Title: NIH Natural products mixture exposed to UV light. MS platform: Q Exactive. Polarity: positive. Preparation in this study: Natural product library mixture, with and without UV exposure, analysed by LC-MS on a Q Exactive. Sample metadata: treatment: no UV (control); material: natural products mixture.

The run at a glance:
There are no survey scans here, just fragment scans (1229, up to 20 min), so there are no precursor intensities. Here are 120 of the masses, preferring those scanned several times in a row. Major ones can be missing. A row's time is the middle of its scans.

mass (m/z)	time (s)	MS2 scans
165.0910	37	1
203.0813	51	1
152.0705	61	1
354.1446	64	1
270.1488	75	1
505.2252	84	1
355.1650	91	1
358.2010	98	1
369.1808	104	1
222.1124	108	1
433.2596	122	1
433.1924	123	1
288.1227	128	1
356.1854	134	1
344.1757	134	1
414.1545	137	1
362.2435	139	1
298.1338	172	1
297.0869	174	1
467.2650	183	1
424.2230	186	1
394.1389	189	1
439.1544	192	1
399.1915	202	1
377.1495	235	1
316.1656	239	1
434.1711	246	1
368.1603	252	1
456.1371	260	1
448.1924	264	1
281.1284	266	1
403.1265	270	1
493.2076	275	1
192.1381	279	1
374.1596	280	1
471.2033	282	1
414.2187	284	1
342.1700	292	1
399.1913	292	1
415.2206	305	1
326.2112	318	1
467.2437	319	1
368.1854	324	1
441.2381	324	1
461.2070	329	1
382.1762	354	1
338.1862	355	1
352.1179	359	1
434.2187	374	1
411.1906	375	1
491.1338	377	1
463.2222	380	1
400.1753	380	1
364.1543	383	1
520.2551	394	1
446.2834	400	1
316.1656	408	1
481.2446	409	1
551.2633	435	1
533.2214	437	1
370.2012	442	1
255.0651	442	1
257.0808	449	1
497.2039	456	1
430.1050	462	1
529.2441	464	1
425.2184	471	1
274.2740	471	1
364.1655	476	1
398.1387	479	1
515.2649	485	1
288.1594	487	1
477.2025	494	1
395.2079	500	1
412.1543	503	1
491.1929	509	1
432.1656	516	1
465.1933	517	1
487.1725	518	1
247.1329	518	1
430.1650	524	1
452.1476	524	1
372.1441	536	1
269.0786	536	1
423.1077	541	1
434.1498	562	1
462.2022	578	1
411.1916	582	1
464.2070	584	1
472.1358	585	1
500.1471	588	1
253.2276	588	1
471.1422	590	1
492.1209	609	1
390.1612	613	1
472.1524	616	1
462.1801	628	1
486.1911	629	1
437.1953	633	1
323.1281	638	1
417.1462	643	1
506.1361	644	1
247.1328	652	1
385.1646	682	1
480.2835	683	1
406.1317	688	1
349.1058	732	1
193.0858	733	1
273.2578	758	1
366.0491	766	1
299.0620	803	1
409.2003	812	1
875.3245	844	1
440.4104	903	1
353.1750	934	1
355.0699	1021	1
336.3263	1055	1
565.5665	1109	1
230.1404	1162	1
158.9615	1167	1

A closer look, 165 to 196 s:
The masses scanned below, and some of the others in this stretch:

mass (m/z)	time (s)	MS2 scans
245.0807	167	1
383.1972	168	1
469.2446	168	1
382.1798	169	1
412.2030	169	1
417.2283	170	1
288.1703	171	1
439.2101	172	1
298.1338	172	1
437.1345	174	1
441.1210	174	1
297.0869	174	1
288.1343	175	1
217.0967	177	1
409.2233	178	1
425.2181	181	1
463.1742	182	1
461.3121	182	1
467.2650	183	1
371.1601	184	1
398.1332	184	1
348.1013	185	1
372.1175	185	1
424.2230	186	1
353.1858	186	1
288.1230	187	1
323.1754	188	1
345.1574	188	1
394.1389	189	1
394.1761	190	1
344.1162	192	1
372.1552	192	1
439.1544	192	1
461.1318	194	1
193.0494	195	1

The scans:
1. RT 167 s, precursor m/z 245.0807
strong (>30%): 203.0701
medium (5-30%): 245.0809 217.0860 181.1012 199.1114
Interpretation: The ion is C14H13O4+. (p = 0.99).
Peaks: 203.0701 C12H11O3+ (C2H2O lost); 217.0860 C13H13O3+ (CO lost); 245.0809 C14H13O4+ (precursor)

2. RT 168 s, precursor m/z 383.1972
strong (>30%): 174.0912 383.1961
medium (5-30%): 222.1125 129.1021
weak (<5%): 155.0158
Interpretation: The ion is C22H27N2O4+. (p = 1.00).
Peaks: 129.1021 C6H13N2O+; 174.0912 C11H12NO+; 222.1125 C12H16NO3+ (C10H11NO lost); 383.1961 C22H27N2O4+ (precursor)

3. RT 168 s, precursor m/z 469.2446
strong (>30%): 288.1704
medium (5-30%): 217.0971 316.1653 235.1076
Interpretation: [M+H]+ of C25H32N4O5; a weak lead is COc1ccc(NC(=O)C(NC(=O)N2CC3CC(C2)c2cccc(=O)n2C3)C(C)C)cc1OC or something close to it. (p = 0.52). Likely class: Lupin alkaloids.
Chance of each structure for C25H32N4O5 [M+H]+: COc1ccc(NC(=O)C(NC(=O)N2CC3CC(C2)c2cccc(=O)n2C3)C(C)C)cc1OC: 18%; COc1cc(NC(=O)C(NC(=O)N2CC3CC(C2)c2cccc(=O)n2C3)C(C)C)cc(OC)c1 (in silico): 5%; other: 77%
Peaks: 217.0971 C12H13N2O2+; 235.1076 C12H15N2O3+; 288.1704 C16H22N3O2+ (C9H11NO3 lost); 316.1653 C17H22N3O3+ (C8H11NO2 lost)

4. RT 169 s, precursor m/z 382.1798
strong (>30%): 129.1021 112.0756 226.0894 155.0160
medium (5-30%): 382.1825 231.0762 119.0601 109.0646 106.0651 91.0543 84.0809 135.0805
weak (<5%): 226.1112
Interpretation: Candidate ion formulas, none certain: C18H28N3O4S+, score 0.28. By mass alone: 135.0805 C9H11O+, 129.1021 C6H13N2O+, 119.0601 C7H7N2+, 112.0756 C6H10NO+, 109.0646 C7H9O+, 106.0651 C7H8N+, 91.0543 C7H7+, 84.0809 C5H10N+.

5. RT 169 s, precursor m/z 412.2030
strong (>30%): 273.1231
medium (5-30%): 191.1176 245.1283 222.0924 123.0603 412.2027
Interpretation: [M+H]+ of C23H26FN3O3; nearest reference O=C(CCC(=O)N1CC2CC(C1)c1cccc(=O)n1C2)NCCc1ccccc1F, or a close isomer.
Peaks: 123.0603 C8H8F+; 191.1176 C11H15N2O+; 222.0924 C12H13FNO2+ (C11H14N2O lost); 245.1283 C14H17N2O2+ (C9H10FNO lost); 273.1231 C15H17N2O3+ (C8H10FN lost); 412.2027 C23H27FN3O3+ (precursor)

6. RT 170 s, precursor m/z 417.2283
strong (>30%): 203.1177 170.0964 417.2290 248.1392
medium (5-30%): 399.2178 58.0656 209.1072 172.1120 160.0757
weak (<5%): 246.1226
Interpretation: [M+H]+ of C25H28N4O2; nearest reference Cc1ccc2[nH]c3c(c2c1)CN(C(=O)CN1CC2CC(C1)c1cccc(=O)n1C2)CC3, or a close isomer. Class: Lupin alkaloids.
Peaks: 160.0757 C10H10NO+; 170.0964 C12H12N+; 172.1120 C12H14N+; 203.1177 C12H15N2O+; 209.1072 C14H13N2+; 246.1226 C13H16N3O2+ (C12H13N lost); 248.1392 C13H18N3O2+ (C12H11N lost); 399.2178 C25H27N4O+ (H2O lost); 417.2290 C25H29N4O2+ (precursor)

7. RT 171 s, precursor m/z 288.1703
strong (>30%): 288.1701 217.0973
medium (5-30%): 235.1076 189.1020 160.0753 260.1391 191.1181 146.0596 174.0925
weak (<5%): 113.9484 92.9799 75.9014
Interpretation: C16H22N3O2+; most likely C16H21N3O2 as [M+H]+. No structure assigned. (p = 0.98). Likely class: Lupin alkaloids.
Chance of each structure for C16H21N3O2 [M+H]+: O=C(NC1CCC1)N1CC2CC(C1)c1cccc(=O)n1C2 (in silico): 17%; other: 83%
Peaks: 146.0596 C9H8NO+ (C7H14N2O lost); 160.0753 C10H10NO+ (C6H12N2O lost); 189.1020 C11H13N2O+ (C5H9NO lost); 191.1181 C11H15N2O+ (C5H7NO lost); 217.0973 C12H13N2O2+ (C4H9N lost); 260.1391 C14H18N3O2+ (C2H4 lost); 288.1701 C16H22N3O2+ (precursor)

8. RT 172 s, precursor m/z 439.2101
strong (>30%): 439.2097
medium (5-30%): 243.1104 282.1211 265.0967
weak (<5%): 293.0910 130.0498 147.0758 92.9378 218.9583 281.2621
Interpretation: Comes out with scan 6, and the two masses fit one molecule, C25H28N4O2, as [M+H]+ there and [M+Na]+ here. Likely Cc1ccc2[nH]c3c(c2c1)CN(C(=O)CN1CC2CC(C1)c1cccc(=O)n1C2)CC3 (C25H28N4O2, [M+Na]+). (p = 0.76). Likely class: Lupin alkaloids. Another ion of the same compound would help confirm this.
Peaks: 130.0498 C6H7N2Na+•; 243.1104 C12H16N2NaO2+ (C13H12N2 lost); 265.0967 C16H13N2O2+ (C9H15N2Na lost); 282.1211 C14H17N3NaO2+ (C11H11N lost); 439.2097 C25H28N4NaO2+ (precursor)

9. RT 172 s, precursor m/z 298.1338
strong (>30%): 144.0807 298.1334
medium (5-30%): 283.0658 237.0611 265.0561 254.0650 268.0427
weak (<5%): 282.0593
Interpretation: Candidate ion formulas, none certain: C20H16N3+, score 0.13. By mass alone: 144.0807 C10H10N+.

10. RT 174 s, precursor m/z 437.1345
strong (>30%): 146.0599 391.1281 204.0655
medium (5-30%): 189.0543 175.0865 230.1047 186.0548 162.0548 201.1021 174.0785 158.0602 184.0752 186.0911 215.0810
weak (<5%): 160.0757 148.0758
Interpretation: [M+H]+ of C23H20N2O7; best candidate, uncertain: CC(Oc1ccc2ccc(=O)oc2c1)C(=O)NC(Cc1c[nH]c2ccc(O)cc12)C(=O)O. (p = 0.56). Likely class: Carboxylic acids and derivatives.
Chance of each structure for C23H20N2O7 [M+H]+: CC(Oc1ccc2ccc(=O)oc2c1)C(=O)NC(Cc1c[nH]c2ccc(O)cc12)C(=O)O: 56%; other: 44%
Peaks: 146.0599 C9H8NO+; 148.0758 C9H10NO+; 158.0602 C10H8NO+; 160.0757 C10H10NO+; 162.0548 C9H8NO2+; 174.0785 C10H10N2O+•; 175.0865 C10H11N2O+; 184.0752 C12H10NO+; 186.0548 C11H8NO2+; 186.0911 C12H12NO+; 189.0543 C11H9O3+; 201.1021 C12H13N2O+; 204.0655 C11H10NO3+; 215.0810 C12H11N2O2+; 230.1047 C13H14N2O2+•; 391.1281 C22H19N2O5+ (CH2O2 lost)

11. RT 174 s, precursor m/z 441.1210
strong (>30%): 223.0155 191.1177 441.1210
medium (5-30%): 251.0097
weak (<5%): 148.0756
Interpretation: C23H22ClN2O5+; most likely C23H21ClN2O5 as [M+H]+. No structure assigned. (p = 0.98). Likely class: Lupin alkaloids.
Peaks: 148.0756 C9H10NO+; 191.1177 C11H15N2O+; 223.0155 C11H8ClO3+; 251.0097 C12H8ClO4+ (C11H14N2O lost); 441.1210 C23H22ClN2O5+ (precursor)

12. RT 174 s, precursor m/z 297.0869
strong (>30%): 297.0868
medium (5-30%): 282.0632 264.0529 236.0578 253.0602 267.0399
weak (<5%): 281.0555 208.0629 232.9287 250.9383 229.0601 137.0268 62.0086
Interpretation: C16H13N2O4+; most likely C16H12N2O4 as [M+H]+. No structure assigned. (p = 0.99). Likely class: Indolonaphthyridine alkaloids.
Chance of each structure for C16H12N2O4 [M+H]+: COc1c(OC)c2nccc3c4cc(O)ccc4n(c1=O)c23: 19%; 2-Hydroxy-4,5-dimethoxy-canthin-6-one, COc1c(OC)c2nc(O)cc3c4ccccc4n(c1=O)c23: 9%; other: 72%
Peaks: 208.0629 C13H8N2O+•; 229.0601 C12H9N2O3+ (C4H4O lost); 236.0578 C14H8N2O2+•; 253.0602 C14H9N2O3+ (C2H4O lost); 264.0529 C15H8N2O3+•; 281.0555 C15H9N2O4+ (CH4 lost); 282.0632 C15H10N2O4+•; 297.0868 C16H13N2O4+ (precursor)

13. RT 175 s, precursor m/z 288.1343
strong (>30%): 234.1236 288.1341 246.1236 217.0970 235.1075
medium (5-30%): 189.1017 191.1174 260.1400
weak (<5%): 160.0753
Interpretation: Best ion formula, uncertain: C15H18N3O3+. (p = 0.50).
Peaks: 160.0753 C10H10NO+ (C5H8N2O2 lost); 189.1017 C11H13N2O+ (C4H5NO2 lost); 191.1174 C11H15N2O+ (C4H3NO2 lost); 217.0970 C12H13N2O2+ (C3H5NO lost); 234.1236 C12H16N3O2+ (C3H2O lost); 235.1075 C12H15N2O3+ (C3H3N lost); 246.1236 C13H16N3O2+ (C2H2O lost); 260.1400 C14H18N3O2+ (CO lost); 288.1341 C15H18N3O3+ (precursor)

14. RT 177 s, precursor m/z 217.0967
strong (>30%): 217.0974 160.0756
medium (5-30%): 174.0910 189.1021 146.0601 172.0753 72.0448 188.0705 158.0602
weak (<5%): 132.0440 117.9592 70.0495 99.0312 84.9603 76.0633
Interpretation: The ion is C12H13N2O2+. (p = 1.00).
Peaks: 72.0448 C3H6NO+ (C9H7NO lost); 132.0440 C8H6NO+ (C4H7NO lost); 146.0601 C9H8NO+ (C3H5NO lost); 158.0602 C10H8NO+ (C2H5NO lost); 160.0756 C10H10NO+ (C2H3NO lost); 172.0753 C11H10NO+ (CH3NO lost); 174.0910 C11H12NO+ (HNCO lost); 188.0705 C11H10NO2+ (CH3N lost); 189.1021 C11H13N2O+ (CO lost); 217.0974 C12H13N2O2+ (precursor)

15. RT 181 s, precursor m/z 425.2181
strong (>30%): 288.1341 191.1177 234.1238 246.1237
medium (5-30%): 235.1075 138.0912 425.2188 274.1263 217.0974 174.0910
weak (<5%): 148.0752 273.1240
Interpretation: [M+H]+ of C23H28N4O4; probably CCOc1ccc(NC(=O)CCNC(=O)N2CC3CC(C2)c2cccc(=O)n2C3)cc1 or a near isomer. (p = 0.90). Likely class: Lupin alkaloids.
Chance of each structure for C23H28N4O4 [M+H]+: CCOc1ccc(NC(=O)CCNC(=O)N2CC3CC(C2)c2cccc(=O)n2C3)cc1: 29%; other: 71%
Peaks: 138.0912 C8H12NO+; 148.0752 C9H10NO+; 174.0910 C11H12NO+; 191.1177 C11H15N2O+; 217.0974 C12H13N2O2+; 234.1238 C12H16N3O2+ (C11H13NO2 lost); 235.1075 C12H15N2O3+ (C11H14N2O lost); 246.1237 C13H16N3O2+ (C10H13NO2 lost); 273.1240 C15H17N2O3+ (C8H12N2O lost); 288.1341 C15H18N3O3+ (C8H11NO lost); 425.2188 C23H29N4O4+ (precursor)

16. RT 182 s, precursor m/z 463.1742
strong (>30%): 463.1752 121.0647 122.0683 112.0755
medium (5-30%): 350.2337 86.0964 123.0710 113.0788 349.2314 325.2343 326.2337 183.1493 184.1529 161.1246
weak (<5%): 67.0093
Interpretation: Appears at about the same time as scan 15, and together they fit one molecule, C23H28N4O4, as [M+H]+ there and [M+K]+ here. [M+K]+ of C23H28N4O4; probably CCOc1ccc(NC(=O)CCNC(=O)N2CC3CC(C2)c2cccc(=O)n2C3)cc1 or a near isomer. (p = 0.78). Likely class: Lupin alkaloids. Another ion of the same compound would help confirm this.
Peaks: 86.0964 C5H12N+; 112.0755 C6H10NO+; 121.0647 C8H9O+; 183.1493 C10H19N2O+; 463.1752 C23H28KN4O4+ (precursor)

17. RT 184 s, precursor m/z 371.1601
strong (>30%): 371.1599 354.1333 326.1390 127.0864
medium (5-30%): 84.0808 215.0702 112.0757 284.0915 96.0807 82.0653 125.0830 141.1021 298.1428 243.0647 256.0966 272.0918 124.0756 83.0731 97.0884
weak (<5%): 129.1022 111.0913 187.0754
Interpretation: The ion is C20H23N2O5+. (p = 1.00). Likely class: Coumarins and derivatives.
Peaks: 82.0653 C5H8N+; 84.0808 C5H10N+; 96.0807 C6H10N+; 111.0913 C6H11N2+; 112.0757 C6H10NO+; 124.0756 C7H10NO+; 127.0864 C6H11N2O+; 129.1022 C6H13N2O+; 141.1021 C7H13N2O+; 187.0754 C12H11O2+ (C8H12N2O3 lost); 215.0702 C13H11O3+ (C7H12N2O2 lost); 243.0647 C14H11O4+ (C6H12N2O lost); 256.0966 C15H14NO3+ (C5H9NO2 lost); 272.0918 C15H14NO4+ (C5H9NO lost); 284.0915 C16H14NO4+ (C4H9NO lost); 298.1428 C18H20NO3+ (C2H3NO2 lost); 326.1390 C19H20NO4+ (CH3NO lost); 354.1333 C20H20NO5+ (NH3 lost); 371.1599 C20H23N2O5+ (precursor)

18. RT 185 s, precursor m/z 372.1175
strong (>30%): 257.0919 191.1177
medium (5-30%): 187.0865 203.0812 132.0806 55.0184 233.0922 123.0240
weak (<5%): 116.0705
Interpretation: Candidate ion formulas, none certain: C16H17F3N3O4+, score 0.10. By mass alone: 132.0806 C9H10N+.

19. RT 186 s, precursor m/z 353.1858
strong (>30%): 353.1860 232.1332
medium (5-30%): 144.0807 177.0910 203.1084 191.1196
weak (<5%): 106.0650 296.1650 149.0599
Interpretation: [M+H]+ of C21H24N2O3; best candidate, uncertain: CC1c2cc3c(cc2CCN1CC(=O)Nc1ccccc1)OCCCO3. (p = 0.55).
Chance of each structure for C21H24N2O3 [M+H]+: CC1c2cc3c(cc2CCN1CC(=O)Nc1ccccc1)OCCCO3: 55%; O=C(CN1CCCC1c1ccc2c(c1)OCCCO2)Nc1ccccc1: 19%; other: 26%
Peaks: 106.0650 C7H8N+; 144.0807 C10H10N+; 149.0599 C9H9O2+; 177.0910 C11H13O2+ (C10H12N2O lost); 232.1332 C14H18NO2+ (C7H7NO lost); 296.1650 C19H22NO2+ (C2H3NO lost); 353.1860 C21H25N2O3+ (precursor)

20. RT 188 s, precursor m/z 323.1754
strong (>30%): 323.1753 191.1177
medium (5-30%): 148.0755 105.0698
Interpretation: O=C(CCc1ccccc1)N1CC2CC(C1)c1cccc(=O)n1C2 or a close isomer (C20H22N2O2, [M+H]+). (p = 0.90). Likely class: Lupin alkaloids.
Chance of each structure for C20H22N2O2 [M+H]+: O=C(CCc1ccccc1)N1CC2CC(C1)c1cccc(=O)n1C2: 41%; other: 59%
Peaks: 105.0698 C8H9+; 148.0755 C9H10NO+ (C11H13NO lost); 191.1177 C11H15N2O+ (C9H8O lost); 323.1753 C20H23N2O2+ (precursor)

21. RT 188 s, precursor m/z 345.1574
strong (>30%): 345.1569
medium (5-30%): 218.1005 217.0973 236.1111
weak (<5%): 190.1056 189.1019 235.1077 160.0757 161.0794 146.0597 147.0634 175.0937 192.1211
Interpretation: Elutes with scan 20, and together they fit one molecule, C20H22N2O2, as [M+H]+ there and [M+Na]+ here. The ion is then C20H22N2NaO2+.

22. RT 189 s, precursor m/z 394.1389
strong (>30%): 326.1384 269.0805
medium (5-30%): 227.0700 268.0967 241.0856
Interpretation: Candidate ion formulas, none certain: C19H22F2N3O2S+, score 0.22.

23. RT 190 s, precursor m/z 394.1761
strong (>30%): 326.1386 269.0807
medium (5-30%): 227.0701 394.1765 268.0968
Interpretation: [M+H]+ of C22H23N3O4; probably Cc1coc2cc3oc(=O)c(CCC(=O)NCCCn4ccnc4)c(C)c3cc12 or a near isomer. (p = 0.82). Likely class: Coumarins and derivatives.
Chance of each structure for C22H23N3O4 [M+H]+: Cc1coc2cc3oc(=O)c(CCC(=O)NCCCn4ccnc4)c(C)c3cc12: 39%; Cc1coc2c(C)c3oc(=O)c(CC(=O)NCCCn4ccnc4)c(C)c3cc12: 15%; Cc1oc2cc3oc(=O)c(CC(=O)NCCCn4ccnc4)c(C)c3cc2c1C: 11%; Cc1coc2c1c(C)cc1oc(=O)c(CC(=O)NCCCn3ccnc3)c(C)c12: 8%; other: 27%
Peaks: 227.0701 C14H11O3+ (C8H13N3O lost); 268.0968 C16H14NO3+ (C6H10N2O lost); 269.0807 C16H13O4+ (C6H11N3 lost); 326.1386 C19H20NO4+ (C3H4N2 lost); 394.1765 C22H24N3O4+ (precursor)

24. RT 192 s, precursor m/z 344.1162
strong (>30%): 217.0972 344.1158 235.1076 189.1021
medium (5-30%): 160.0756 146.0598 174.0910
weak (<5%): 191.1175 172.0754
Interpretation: [M+H]+ of C18H18ClN3O2; a weak lead is O=C(Nc1ccc(Cl)cc1)N1CC2CC(C1)c1cccc(=O)n1C2 or something close to it. (p = 0.52). Likely class: Lupin alkaloids.
Chance of each structure for C18H18ClN3O2 [M+H]+: O=C(Nc1ccc(Cl)cc1)N1CC2CC(C1)c1cccc(=O)n1C2: 20%; O=C(Nc1cccc(Cl)c1)N1CC2CC(C1)c1cccc(=O)n1C2: 11%; O=C(Nc1ccccc1Cl)N1CC2CC(C1)c1cccc(=O)n1C2: 4%; other: 65%
Peaks: 146.0598 C9H8NO+ (C9H11ClN2O lost); 160.0756 C10H10NO+ (C8H9ClN2O lost); 172.0754 C11H10NO+ (C7H9ClN2O lost); 174.0910 C11H12NO+ (C7H7ClN2O lost); 189.1021 C11H13N2O+ (C7H6ClNO lost); 191.1175 C11H15N2O+ (C7H4ClNO lost); 217.0972 C12H13N2O2+ (C6H6ClN lost); 344.1158 C18H19ClN3O2+ (precursor)

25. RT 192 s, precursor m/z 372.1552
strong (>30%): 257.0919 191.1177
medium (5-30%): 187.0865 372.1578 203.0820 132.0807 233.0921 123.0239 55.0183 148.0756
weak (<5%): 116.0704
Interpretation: Likely O=C(O)C1CCCN1C(=O)CCN1C(=O)C2Cc3ccccc3CN2C1=O (C19H21N3O5, [M+H]+). (p = 0.84). Likely class: Carboxylic acids and derivatives.
Chance of each structure for C19H21N3O5 [M+H]+: O=C(O)C1CCCN1C(=O)CCN1C(=O)C2Cc3ccccc3CN2C1=O: 84%; other: 16%
Peaks: 55.0183 C3H3O+; 116.0704 C5H10NO2+; 132.0807 C9H10N+; 148.0756 C9H10NO+; 187.0865 C11H11N2O+ (C8H11NO4 lost); 191.1177 C11H15N2O+ (C8H7NO4 lost); 203.0820 C11H11N2O2+ (C8H11NO3 lost); 233.0921 C12H13N2O3+ (C7H9NO2 lost); 257.0919 C14H13N2O3+ (C5H9NO2 lost); 372.1578 C19H22N3O5+ (precursor)

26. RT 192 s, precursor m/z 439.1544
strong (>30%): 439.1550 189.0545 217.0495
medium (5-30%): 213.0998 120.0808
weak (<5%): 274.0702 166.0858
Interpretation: Candidate ion formulas, none certain: C20H27N2O7S+, score 0.08. By mass alone: 120.0808 C8H10N+.

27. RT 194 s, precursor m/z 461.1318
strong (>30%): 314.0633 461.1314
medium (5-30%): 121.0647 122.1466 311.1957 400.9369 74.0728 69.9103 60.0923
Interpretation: Candidate ion formulas, none certain: C23H22N2NaO7+, score 0.46; C18H26N2O10P+, score 0.11. By mass alone: 121.0647 C8H9O+.

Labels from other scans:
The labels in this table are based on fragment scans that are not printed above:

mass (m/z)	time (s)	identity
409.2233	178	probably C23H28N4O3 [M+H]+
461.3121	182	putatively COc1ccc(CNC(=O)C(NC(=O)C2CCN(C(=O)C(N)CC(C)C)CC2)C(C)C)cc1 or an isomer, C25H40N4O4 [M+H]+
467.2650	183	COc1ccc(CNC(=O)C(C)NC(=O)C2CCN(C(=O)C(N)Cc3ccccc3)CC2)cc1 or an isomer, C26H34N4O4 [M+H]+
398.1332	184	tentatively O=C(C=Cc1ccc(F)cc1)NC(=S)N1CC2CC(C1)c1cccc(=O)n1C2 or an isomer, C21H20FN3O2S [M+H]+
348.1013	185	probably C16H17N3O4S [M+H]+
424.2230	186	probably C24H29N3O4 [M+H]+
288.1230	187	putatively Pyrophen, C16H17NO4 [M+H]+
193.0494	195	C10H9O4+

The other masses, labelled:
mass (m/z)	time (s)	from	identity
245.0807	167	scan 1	C14H13O4+
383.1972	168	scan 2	C22H27N2O4+
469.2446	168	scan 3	tentatively COc1ccc(NC(=O)C(NC(=O)N2CC3CC(C2)c2cccc(=O)n2C3)C(C)C)cc1OC or an isomer, C25H32N4O5 [M+H]+
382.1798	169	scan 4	not assigned
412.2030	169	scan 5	tentatively O=C(CCC(=O)N1CC2CC(C1)c1cccc(=O)n1C2)NCCc1ccccc1F or an isomer, C23H26FN3O3 [M+H]+
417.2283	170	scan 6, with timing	probably [M+H]+ of the molecule that gives 439.2101 (C25H28N4O2)
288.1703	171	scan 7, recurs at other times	probably C16H21N3O2 [M+H]+ (perhaps background, or a peak's tail)
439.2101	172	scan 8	likely Cc1ccc2[nH]c3c(c2c1)CN(C(=O)CN1CC2CC(C1)c1cccc(=O)n1C2)CC3, C25H28N4O2 [M+Na]+
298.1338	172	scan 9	not assigned
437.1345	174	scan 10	tentatively CC(Oc1ccc2ccc(=O)oc2c1)C(=O)NC(Cc1c[nH]c2ccc(O)cc12)C(=O)O, C23H20N2O7 [M+H]+
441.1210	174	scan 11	probably C23H21ClN2O5 [M+H]+
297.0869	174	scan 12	probably C16H12N2O4 [M+H]+
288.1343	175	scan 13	tentatively C15H18N3O3+
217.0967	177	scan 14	C12H13N2O2+
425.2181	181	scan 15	likely CCOc1ccc(NC(=O)CCNC(=O)N2CC3CC(C2)c2cccc(=O)n2C3)cc1 or an isomer, C23H28N4O4 [M+H]+
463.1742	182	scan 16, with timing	probably [M+K]+ of the molecule that gives 425.2181 (C23H28N4O4)
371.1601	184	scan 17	C20H23N2O5+
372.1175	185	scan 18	not assigned
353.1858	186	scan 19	tentatively CC1c2cc3c(cc2CCN1CC(=O)Nc1ccccc1)OCCCO3, C21H24N2O3 [M+H]+
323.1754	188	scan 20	O=C(CCc1ccccc1)N1CC2CC(C1)c1cccc(=O)n1C2 or an isomer, C20H22N2O2 [M+H]+
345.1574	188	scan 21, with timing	probably [M+Na]+ of the molecule that gives 323.1754 (O=C(CCc1ccccc1)N1CC2CC(C1)c1cccc(=O)n1C2 or an isomer)
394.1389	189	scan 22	not assigned
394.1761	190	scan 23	likely Cc1coc2cc3oc(=O)c(CCC(=O)NCCCn4ccnc4)c(C)c3cc12 or an isomer, C22H23N3O4 [M+H]+
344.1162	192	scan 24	tentatively O=C(Nc1ccc(Cl)cc1)N1CC2CC(C1)c1cccc(=O)n1C2 or an isomer, C18H18ClN3O2 [M+H]+
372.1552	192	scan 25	likely O=C(O)C1CCCN1C(=O)CCN1C(=O)C2Cc3ccccc3CN2C1=O, C19H21N3O5 [M+H]+
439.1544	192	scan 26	not assigned
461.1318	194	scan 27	not assigned

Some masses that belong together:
- At 172 s, 2 masses probably come from one molecule, likely Cc1ccc2[nH]c3c(c2c1)CN(C(=O)CN1CC2CC(C1)c1cccc(=O)n1C2)CC3 (C25H28N4O2): 439.2101 [M+Na]+ and 417.2283 [M+H]+.
- At 181 s, 2 masses probably come from one molecule, likely CCOc1ccc(NC(=O)CCNC(=O)N2CC3CC(C2)c2cccc(=O)n2C3)cc1 or an isomer (C23H28N4O4): 425.2181 [M+H]+ and 463.1742 [M+K]+.
- At 188 s, 2 masses probably come from one molecule, O=C(CCc1ccccc1)N1CC2CC(C1)c1cccc(=O)n1C2 or an isomer (C20H22N2O2): 323.1754 [M+H]+ and 345.1574 [M+Na]+.